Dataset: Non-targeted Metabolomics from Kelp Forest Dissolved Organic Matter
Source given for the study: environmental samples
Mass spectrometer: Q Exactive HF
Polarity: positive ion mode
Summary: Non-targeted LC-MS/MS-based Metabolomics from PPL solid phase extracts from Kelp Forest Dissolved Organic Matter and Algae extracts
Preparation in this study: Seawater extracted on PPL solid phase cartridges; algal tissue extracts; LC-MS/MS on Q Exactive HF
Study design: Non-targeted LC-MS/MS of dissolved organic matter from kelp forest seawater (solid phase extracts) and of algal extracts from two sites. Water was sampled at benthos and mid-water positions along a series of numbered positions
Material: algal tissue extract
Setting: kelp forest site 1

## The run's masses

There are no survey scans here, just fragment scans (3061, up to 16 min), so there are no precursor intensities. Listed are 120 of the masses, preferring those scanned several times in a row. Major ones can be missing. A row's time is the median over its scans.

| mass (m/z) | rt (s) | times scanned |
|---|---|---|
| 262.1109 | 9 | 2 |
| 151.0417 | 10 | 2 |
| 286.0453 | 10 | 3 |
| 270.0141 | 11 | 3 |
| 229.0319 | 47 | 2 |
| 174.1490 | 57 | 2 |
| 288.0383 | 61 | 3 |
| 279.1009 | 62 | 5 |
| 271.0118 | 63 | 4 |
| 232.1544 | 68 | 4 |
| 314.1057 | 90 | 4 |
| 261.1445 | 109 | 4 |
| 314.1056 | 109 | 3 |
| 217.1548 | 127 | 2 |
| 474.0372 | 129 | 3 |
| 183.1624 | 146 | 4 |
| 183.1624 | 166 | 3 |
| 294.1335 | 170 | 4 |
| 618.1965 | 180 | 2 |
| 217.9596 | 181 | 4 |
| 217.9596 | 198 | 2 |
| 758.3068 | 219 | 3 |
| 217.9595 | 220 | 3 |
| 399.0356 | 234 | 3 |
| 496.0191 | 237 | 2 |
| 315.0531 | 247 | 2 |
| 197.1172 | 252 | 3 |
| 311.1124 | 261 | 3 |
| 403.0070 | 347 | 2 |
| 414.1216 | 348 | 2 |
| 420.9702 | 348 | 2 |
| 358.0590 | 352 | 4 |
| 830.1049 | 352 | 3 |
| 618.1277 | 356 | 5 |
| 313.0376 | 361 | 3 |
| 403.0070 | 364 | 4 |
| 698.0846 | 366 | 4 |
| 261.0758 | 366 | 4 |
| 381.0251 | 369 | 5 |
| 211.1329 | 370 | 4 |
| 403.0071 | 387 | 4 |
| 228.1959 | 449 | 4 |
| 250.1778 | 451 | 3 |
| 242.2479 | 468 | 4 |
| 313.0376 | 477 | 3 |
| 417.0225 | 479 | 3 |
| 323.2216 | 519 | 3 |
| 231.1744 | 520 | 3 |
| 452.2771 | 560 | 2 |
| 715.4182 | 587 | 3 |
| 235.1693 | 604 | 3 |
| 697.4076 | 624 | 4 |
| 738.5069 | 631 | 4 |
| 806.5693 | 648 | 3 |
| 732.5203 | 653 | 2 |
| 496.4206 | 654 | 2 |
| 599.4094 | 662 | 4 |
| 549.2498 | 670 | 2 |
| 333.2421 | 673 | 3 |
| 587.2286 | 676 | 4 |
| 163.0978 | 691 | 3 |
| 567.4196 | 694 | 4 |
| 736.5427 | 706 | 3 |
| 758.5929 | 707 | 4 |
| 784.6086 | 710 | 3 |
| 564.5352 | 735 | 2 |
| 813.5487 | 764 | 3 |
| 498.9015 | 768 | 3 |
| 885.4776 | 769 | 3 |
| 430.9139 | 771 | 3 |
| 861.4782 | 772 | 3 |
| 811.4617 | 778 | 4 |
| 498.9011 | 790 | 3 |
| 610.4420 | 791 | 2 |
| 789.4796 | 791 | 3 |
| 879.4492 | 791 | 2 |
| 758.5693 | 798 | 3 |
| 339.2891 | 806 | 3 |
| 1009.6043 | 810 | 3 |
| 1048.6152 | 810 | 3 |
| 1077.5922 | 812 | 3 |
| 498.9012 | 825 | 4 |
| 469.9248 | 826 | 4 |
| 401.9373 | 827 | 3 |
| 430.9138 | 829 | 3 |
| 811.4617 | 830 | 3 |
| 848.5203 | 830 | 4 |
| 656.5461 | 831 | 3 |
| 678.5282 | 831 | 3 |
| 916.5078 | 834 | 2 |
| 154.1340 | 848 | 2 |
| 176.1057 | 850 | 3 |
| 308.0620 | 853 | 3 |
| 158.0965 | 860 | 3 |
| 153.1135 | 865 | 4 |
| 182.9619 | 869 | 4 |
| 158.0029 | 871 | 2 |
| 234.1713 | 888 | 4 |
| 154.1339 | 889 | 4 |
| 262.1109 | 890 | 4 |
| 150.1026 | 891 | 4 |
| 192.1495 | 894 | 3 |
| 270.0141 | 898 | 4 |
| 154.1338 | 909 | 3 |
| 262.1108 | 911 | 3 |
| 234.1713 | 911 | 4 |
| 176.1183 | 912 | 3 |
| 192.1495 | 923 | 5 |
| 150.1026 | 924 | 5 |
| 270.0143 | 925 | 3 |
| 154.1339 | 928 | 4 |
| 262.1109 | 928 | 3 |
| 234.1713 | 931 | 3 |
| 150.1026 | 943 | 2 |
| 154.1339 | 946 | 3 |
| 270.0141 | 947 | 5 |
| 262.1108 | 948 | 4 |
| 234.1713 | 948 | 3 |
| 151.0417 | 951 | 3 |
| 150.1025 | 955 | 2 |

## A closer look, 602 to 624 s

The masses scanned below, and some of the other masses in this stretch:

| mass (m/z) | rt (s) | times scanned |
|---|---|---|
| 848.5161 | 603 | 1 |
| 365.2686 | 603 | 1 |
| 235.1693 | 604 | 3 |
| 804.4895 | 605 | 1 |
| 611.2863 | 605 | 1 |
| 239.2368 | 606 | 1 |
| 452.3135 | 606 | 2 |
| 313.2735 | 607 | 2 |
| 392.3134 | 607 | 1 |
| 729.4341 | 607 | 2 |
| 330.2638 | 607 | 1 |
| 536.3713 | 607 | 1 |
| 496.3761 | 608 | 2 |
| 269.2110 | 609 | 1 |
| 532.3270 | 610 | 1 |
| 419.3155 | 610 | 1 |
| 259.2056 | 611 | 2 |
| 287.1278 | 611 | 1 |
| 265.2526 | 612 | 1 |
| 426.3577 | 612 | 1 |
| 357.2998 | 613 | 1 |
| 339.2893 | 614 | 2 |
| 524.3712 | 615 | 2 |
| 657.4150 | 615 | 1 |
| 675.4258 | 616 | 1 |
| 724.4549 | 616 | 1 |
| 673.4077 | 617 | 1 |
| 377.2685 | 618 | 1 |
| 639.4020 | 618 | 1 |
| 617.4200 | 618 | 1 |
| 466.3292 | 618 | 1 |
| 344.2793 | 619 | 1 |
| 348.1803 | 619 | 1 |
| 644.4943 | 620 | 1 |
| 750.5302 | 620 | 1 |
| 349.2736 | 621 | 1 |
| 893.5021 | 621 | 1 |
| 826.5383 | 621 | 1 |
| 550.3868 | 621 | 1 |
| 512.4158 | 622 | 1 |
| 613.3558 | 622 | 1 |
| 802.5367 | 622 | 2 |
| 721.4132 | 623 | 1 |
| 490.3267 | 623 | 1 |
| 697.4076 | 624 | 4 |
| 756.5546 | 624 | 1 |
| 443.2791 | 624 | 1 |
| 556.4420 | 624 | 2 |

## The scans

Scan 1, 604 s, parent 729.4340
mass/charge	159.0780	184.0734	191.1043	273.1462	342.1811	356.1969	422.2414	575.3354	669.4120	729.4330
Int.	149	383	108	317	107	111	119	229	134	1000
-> Unassigned.

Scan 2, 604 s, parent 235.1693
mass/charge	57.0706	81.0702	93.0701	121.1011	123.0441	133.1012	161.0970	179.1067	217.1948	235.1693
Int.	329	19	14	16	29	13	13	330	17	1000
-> Precursor loses C4H8 to 179.1067. Fragments: 179.1067 C11H15O2+, 123.0441 C7H7O2+, 121.1011 C9H13+, 93.0701 C7H9+, 81.0702 C6H9+, 57.0706 C4H9+. Likely 3,5-Ditert-butyl-4-hydroxybenzaldehyde, CC(C)(C)c1cc(C=O)cc(C(C)(C)C)c1O (C15H22O2, [M+H]+).
Chance of each structure for C15H22O2 [M+H]+:
  3,5-Ditert-butyl-4-hydroxybenzaldehyde, CC(C)(C)c1cc(C=O)cc(C(C)(C)C)c1O (87%)
  3,5-Di-tert-butylsalicylaldehyde, CC(C)(C)c1cc(C=O)c(O)c(C(C)(C)C)c1 (6%)
  other (7%)

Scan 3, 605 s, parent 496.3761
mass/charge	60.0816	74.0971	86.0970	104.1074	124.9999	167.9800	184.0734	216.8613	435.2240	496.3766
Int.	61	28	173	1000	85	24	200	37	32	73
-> Likely the lipid LPC O-17:0 (C25H54NO6P, [M+H]+).

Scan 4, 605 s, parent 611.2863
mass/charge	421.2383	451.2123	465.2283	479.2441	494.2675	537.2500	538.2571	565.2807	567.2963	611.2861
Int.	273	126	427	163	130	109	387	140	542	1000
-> Peaks explained: 465.2283 C28H33O6+, 421.2383 C27H33O4+. C35H39N4O6+; most likely C35H38N4O6 as [M+H]+. No structure assigned.
Chance of each structure for C35H38N4O6 [M+H]+:
  CCC1=C(C)C2=NC1=CC1=NC(=C(CC(=O)OC)C3=NC(=CC4=NC(=C2)C(CC)=C4C)C(C)C3CCC(=O)O)C(C(=O)O)=C1C (in silico) (6%)
  CCC1c2cc3[nH]c4c(c3C)C(=O)C(C(=O)O)c4c3nc(cc4[nH]c(cc(n2)C1C)c(C(C)=O)c4C)C(C)C3CCC(=O)OC (6%)
  other (88%)

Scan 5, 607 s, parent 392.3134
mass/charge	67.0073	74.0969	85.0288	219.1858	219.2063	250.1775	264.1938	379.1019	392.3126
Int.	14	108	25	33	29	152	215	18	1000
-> Fragments with one fitting formula: 85.0288 C4H5O2+, 74.0969 C4H12N+.

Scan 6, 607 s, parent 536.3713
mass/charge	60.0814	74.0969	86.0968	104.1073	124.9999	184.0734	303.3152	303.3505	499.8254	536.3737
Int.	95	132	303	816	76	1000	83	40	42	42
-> Assigned ions: 184.0734 C5H15NO4P+, 104.1073 C5H14NO+, 86.0968 C5H12N+. Fragments are those of a lysophosphatidylcholine. Mass fits LPC 19:1, C27H54NO7P, as [M+H]+.

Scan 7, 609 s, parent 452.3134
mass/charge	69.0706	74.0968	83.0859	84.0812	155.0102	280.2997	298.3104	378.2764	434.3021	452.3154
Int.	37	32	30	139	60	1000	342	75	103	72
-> Peaks explained: 298.3104 C19H40NO+, 155.0102 C3H8O5P+, 84.0812 C5H10N+. Ion formula C22H47NO6P+; adduct and structure open.

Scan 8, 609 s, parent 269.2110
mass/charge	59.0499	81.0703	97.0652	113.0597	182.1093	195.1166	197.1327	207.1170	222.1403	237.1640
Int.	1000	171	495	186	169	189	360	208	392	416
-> Fragments: 97.0652 C6H9O+, 59.0499 C3H7O+. Ion formula C16H29O3+; adduct and structure open.
Chance of each structure for C16H28O3 [M+H]+:
  COC(C)(C)CCCC(C)CC=CC(C)=CC(=O)O (14%)
  COC(C)C1CCC(CCC=CCCC(C)C=O)O1 (9%)
  CCC(C)C1OC(C(C)C(O)CC)=C(C)C(=O)C1C (5%)
  other (72%)

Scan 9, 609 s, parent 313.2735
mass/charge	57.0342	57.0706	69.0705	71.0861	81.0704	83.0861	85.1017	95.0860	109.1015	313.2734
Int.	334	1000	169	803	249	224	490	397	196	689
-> Fragment formulas: 71.0861 C5H11+, 57.0706 C4H9+. Likely the lipid MG 16:0 (C19H38O4, [M+H-H2O]+).

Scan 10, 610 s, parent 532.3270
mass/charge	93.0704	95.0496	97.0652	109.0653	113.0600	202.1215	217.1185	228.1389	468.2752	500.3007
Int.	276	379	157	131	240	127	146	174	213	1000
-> Assigned ions: 500.3007 C29H42NO6+, 468.2752 C28H38NO5+, 228.1389 C15H18NO+, 113.0600 C6H9O2+, 95.0496 C6H7O+, 93.0704 C7H9+. Ion formula probably C30H46NO7+. Likely class: Steroids and steroid derivatives.

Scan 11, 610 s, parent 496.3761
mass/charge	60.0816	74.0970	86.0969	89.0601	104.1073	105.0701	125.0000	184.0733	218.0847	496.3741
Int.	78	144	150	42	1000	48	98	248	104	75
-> Peaks explained: 184.0733 C5H15NO4P+, 104.1073 C5H14NO+, 86.0969 C5H12N+, 74.0970 C4H12N+. Likely the lipid LPC O-17:0 (C25H54NO6P, [M+H]+).

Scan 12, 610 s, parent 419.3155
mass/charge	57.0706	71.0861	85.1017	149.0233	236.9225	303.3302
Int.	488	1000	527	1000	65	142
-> Fragment formulas: 149.0233 C8H5O3+, 85.1017 C6H13+, 71.0861 C5H11+, 57.0706 C4H9+. C26H43O4+; most likely C26H42O4 as [M+H]+. No structure assigned. Likely class: Benzene and substituted derivatives.

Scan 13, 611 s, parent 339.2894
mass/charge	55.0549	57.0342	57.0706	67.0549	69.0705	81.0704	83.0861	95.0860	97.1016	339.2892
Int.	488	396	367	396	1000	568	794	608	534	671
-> Assigned product ions: 95.0860 C7H11+, 83.0861 C6H11+, 69.0705 C5H9+. Ion formula C21H39O3+; adduct and structure open.

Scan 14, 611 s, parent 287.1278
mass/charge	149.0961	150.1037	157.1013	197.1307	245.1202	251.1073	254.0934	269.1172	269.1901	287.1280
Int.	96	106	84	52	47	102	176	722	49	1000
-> Assigned product ions: 269.1172 C17H17O3+, 251.1073 C17H15O2+, 157.1013 C12H13+, 149.0961 C10H13O+. Ion formula C17H19O4+; adduct and structure open.

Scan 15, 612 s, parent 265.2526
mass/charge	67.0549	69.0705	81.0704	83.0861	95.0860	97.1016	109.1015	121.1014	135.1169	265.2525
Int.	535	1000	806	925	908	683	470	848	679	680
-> Fragment formulas: 121.1014 C9H13+, 95.0860 C7H11+, 83.0861 C6H11+, 69.0705 C5H9+. Ion formula C18H33O+; adduct and structure open. Likely class: Fatty Acyls.

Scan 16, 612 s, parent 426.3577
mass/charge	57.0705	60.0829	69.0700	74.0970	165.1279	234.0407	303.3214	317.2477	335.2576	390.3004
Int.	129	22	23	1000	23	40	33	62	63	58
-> Assigned product ions: 74.0970 C4H12N+, 57.0705 C4H9+. Ion formula probably C25H48NO4+.

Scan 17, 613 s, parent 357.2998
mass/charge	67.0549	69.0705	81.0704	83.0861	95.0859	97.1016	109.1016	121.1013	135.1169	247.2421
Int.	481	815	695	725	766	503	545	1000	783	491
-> Assigned product ions: 135.1169 C10H15+, 121.1013 C9H13+, 95.0859 C7H11+, 83.0861 C6H11+, 81.0704 C6H9+, 69.0705 C5H9+. Tentatively the lipid MG 18:1 (C21H40O4, [M+H]+).

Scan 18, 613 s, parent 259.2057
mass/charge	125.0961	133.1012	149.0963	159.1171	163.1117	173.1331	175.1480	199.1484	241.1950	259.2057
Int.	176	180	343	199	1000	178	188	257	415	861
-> Assigned ions: 241.1950 C18H25+, 163.1117 C11H15O+. Ion formula C18H27O+; adduct and structure open.

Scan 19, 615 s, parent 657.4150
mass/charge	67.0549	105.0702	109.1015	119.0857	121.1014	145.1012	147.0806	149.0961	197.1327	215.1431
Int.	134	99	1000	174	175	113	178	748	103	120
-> Assigned product ions: 149.0961 C10H13O+, 147.0806 C10H11O+, 109.1015 C8H13+. Ion formula C42H57O6+; adduct and structure open. Likely class: Prenol lipids.
Chance of each structure:
  CC(=O)OC1CC(C)(C)C(=C=CC(=CC=CC(C)=CC=CC=C(C)C=CC=C(C)C(=O)CC23OC2(C)CC(O)CC3(C)C)CO)C(C)(O)C1 as [M+H-H2O]+ (23%)
  CC(=O)OC1CC(C)(C)C(=C=CC(C)=CC=CC(C)=CC=CC=C(C)C=CC=C(C#CC23OC2(C)CC(O)CC3(C)C)CO)C(C)(O)C1 as [M+H]+ (4%)
  other (73%)

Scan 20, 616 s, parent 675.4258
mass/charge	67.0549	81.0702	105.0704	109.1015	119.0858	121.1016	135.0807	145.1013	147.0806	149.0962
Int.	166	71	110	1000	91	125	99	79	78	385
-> Assigned product ions: 149.0962 C10H13O+, 109.1015 C8H13+. Tentatively CC(=O)OC1CC(C)(C)C(=C=CC(=CC=CC(C)=CC=CC=C(C)C=CC=C(C)C(=O)CC23OC2(C)CC(O)CC3(C)C)CO)C(C)(O)C1 or a related isomer (C42H58O7, [M+H]+).
Chance of each structure for C42H58O7 [M+H]+:
  CC(=O)OC1CC(C)(C)C(=C=CC(=CC=CC(C)=CC=CC=C(C)C=CC=C(C)C(=O)CC23OC2(C)CC(O)CC3(C)C)CO)C(C)(O)C1 (26%)
  CC(=O)OC1CC(C)(C)C(=C2OC2C(C)=CC=CC(C)=CC=CC=C(C)C=CC=C(C)C(=O)CC23OC2(C)CC(O)CC3(C)C)C(C)(O)C1 (4%)
  other (70%)

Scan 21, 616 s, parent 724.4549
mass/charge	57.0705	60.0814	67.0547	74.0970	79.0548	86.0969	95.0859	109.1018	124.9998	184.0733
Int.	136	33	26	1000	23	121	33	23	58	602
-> Fragments with one fitting formula: 86.0969 C5H12N+, 74.0970 C4H12N+.

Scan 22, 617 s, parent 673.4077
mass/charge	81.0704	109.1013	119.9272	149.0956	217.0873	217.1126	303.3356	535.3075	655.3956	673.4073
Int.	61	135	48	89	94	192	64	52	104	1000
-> Fragments with one fitting formula: 109.1013 C8H13+, 81.0704 C6H9+.

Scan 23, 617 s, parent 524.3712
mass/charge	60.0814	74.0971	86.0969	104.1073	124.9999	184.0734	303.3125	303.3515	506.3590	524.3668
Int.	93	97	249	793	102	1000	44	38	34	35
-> Fragments: 184.0734 C5H15NO4P+, 104.1073 C5H14NO+. [M+H]+ of LPC 18:0, C26H54NO7P (rule-based lipid annotation). The spectrum gives chain length, not branching or attachment site.

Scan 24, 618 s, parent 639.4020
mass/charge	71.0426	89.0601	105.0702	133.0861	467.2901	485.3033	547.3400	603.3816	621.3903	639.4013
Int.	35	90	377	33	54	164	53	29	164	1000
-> Ion formula C40H56NaO5+; adduct and structure open. Another ion of the same compound would help confirm this.

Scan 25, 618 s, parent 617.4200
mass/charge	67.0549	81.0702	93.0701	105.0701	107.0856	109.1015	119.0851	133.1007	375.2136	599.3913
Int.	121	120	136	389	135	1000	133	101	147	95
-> Assigned product ions: 109.1015 C8H13+, 107.0856 C8H11+, 105.0701 C8H9+, 93.0701 C7H9+. C40H57O5+; most likely C40H56O5 as [M+H]+. No structure assigned.

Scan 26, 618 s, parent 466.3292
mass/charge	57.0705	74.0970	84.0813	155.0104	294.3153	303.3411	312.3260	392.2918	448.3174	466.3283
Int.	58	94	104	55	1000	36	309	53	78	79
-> Fragment formulas: 155.0104 C3H8O5P+, 84.0813 C5H10N+, 74.0970 C4H12N+, 57.0705 C4H9+. Ion formula C23H49NO6P+; adduct and structure open.

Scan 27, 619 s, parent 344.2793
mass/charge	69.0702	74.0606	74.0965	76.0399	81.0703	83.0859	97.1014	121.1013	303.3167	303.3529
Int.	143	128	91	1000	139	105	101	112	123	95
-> Assigned ions: 76.0399 C2H6NO2+, 69.0702 C5H9+. Ion formula C19H38NO4+; adduct and structure open.

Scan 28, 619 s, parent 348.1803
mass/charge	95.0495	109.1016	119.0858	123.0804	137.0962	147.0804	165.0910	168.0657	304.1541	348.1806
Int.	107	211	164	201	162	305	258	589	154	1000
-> Fragment formulas: 168.0657 C8H10NO3+, 165.0910 C10H13O2+, 147.0804 C10H11O+, 123.0804 C8H11O+, 119.0858 C9H11+, 109.1016 C8H13+. C19H26NO5+; most likely C19H25NO5 as [M+H]+. No structure assigned.

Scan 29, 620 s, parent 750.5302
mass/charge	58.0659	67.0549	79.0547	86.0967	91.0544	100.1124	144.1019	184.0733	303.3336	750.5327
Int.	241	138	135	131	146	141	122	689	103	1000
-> Lipid: DGTS 36:9 (C46H71NO7, [M+H]+). Sum composition; the individual chains are not resolved.

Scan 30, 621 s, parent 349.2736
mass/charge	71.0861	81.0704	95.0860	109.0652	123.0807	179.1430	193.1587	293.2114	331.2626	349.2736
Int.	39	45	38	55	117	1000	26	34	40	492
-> Peaks explained: 179.1430 C12H19O+, 123.0807 C8H11O+, 109.0652 C7H9O+. Ion formula C22H37O3+; adduct and structure open.

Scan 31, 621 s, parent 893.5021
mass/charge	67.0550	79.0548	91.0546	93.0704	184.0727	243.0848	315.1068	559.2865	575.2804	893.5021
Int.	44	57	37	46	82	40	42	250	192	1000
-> Fragments with one fitting formula: 93.0704 C7H9+, 91.0546 C7H7+, 79.0548 C6H7+.

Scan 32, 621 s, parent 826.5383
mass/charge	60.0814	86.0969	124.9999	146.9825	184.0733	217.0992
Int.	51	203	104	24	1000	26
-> Tentatively the lipid PC 40:10 (C48H76NO8P, [M+H]+). Another ion of the same compound would help confirm this.

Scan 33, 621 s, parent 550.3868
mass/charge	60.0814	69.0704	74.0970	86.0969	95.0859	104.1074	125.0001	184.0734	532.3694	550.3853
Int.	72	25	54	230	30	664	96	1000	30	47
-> Fragment formulas: 184.0734 C5H15NO4P+, 104.1074 C5H14NO+. Lipid: LPC 20:1 (C28H56NO7P, [M+H]+).

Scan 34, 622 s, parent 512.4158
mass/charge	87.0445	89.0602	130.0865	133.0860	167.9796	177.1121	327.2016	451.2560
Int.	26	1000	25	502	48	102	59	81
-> Fragment formulas: 177.1121 C8H17O4+, 133.0860 C6H13O3+, 89.0602 C4H9O2+. C26H58NO8+; most likely C26H54O8 as [M+NH4]+. No structure assigned.
Chance of each structure for C26H54O8 [M+NH4]+:
  Dodecylheptaglycol, CCCCCCCCCCCCOCCOCCOCCOCCOCCOCCOCCO (32%)
  CCCCCCCCCCC(C)OCCOCCOCCOCCOCCOCCOCCO (in silico) (4%)
  other (64%)

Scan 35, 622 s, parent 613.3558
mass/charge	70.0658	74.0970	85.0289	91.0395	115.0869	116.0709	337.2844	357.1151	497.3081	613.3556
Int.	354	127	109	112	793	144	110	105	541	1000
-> Fragments with one fitting formula: 116.0709 C5H10NO2+, 115.0869 C5H11N2O+, 91.0395 C3H7O3+, 74.0970 C4H12N+, 70.0658 C4H8N+. Commonly read as 70.0658 (proline immonium), though other structures fit. Ranked ion formulas (unconfirmed): C28H49N6O9+, score 0.27.

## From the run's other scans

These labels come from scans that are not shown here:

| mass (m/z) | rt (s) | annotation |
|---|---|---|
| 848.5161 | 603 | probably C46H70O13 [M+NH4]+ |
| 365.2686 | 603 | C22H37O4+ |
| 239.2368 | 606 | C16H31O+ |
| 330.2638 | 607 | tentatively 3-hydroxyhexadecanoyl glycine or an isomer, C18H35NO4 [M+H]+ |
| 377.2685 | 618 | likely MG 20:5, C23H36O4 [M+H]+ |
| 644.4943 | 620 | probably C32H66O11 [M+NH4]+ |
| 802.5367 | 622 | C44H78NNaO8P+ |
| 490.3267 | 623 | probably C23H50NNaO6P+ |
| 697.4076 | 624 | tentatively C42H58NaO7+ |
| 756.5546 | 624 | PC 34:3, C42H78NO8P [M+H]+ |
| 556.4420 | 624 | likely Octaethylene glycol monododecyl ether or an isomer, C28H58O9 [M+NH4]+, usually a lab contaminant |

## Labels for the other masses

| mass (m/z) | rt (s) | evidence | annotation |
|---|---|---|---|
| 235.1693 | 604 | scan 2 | likely 3,5-Ditert-butyl-4-hydroxybenzaldehyde, C15H22O2 [M+H]+, usually a lab contaminant |
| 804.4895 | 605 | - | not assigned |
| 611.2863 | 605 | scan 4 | probably C35H38N4O6 [M+H]+ |
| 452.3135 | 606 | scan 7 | probably C22H47NO6P+ |
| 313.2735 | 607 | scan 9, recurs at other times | likely MG 16:0, C19H38O4 [M+H-H2O]+ (perhaps background, or a peak's tail) |
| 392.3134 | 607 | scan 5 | not assigned |
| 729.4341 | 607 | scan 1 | not assigned |
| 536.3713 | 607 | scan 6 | LPC 19:1, C27H54NO7P [M+H]+ |
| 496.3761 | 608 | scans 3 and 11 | likely LPC O-17:0, C25H54NO6P [M+H]+ |
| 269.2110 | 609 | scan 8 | C16H29O3+ |
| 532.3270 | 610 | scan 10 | tentatively C30H46NO7+ |
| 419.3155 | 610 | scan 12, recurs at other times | probably C26H42O4 [M+H]+ (perhaps background, or a peak's tail) |
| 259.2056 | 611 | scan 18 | C18H27O+ |
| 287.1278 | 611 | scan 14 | C17H19O4+ |
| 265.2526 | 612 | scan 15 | C18H33O+ |
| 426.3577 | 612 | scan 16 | tentatively C25H48NO4+ |
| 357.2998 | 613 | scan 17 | tentatively MG 18:1, C21H40O4 [M+H]+ |
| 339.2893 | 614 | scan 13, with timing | probably [M+H-H2O]+ of the molecule that gives 357.2998 (tentatively MG 18:1) |
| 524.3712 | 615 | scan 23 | LPC 18:0, C26H54NO7P [M+H]+ |
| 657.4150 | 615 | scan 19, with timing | probably [M+H-H2O]+ of the molecule that gives 675.4258 (C42H58O7) |
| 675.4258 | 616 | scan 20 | tentatively CC(=O)OC1CC(C)(C)C(=C=CC(=CC=CC(C)=CC=CC=C(C)C=CC=C(C)C(=O)CC23OC2(C)CC(O)CC3(C)C)CO)C(C)(O)C1 or an isomer, C42H58O7 [M+H]+ |
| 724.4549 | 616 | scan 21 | not assigned |
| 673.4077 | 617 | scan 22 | not assigned |
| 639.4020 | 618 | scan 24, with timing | probably [M+Na]+ of the molecule that gives 617.4200 (C40H56O5) |
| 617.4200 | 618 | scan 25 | probably C40H56O5 [M+H]+ |
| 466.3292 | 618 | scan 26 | probably C23H49NO6P+ |
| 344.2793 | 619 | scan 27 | C19H38NO4+ |
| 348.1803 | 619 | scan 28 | probably C19H25NO5 [M+H]+ |
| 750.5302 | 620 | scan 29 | DGTS 36:9, C46H71NO7 [M+H]+ |
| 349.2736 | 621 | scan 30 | C22H37O3+ |
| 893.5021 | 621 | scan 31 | not assigned |
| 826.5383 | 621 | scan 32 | tentatively PC 40:10, C48H76NO8P [M+H]+ |
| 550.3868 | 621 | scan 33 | LPC 20:1, C28H56NO7P [M+H]+ |
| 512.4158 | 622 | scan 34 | probably C26H54O8 [M+NH4]+, in a PEG-type series, so probably a contaminant |
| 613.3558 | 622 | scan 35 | not assigned |
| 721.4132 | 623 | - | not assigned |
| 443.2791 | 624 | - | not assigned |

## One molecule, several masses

- At 613 s, 2 masses probably come from one molecule, tentatively MG 18:1 (C21H40O4): 357.2998 [M+H]+ and 339.2893 [M+H-H2O]+.
- At 616 s, 2 masses probably come from one molecule, tentatively CC(=O)OC1CC(C)(C)C(=C=CC(=CC=CC(C)=CC=CC=C(C)C=CC=C(C)C(=O)CC23OC2(C)CC(O)CC3(C)C)CO)C(C)(O)C1 or an isomer (C42H58O7): 675.4258 [M+H]+ and 657.4150 [M+H-H2O]+.
- At 618 s, 2 masses probably come from one molecule, C40H56O5: 617.4200 [M+H]+ and 639.4020 [M+Na]+.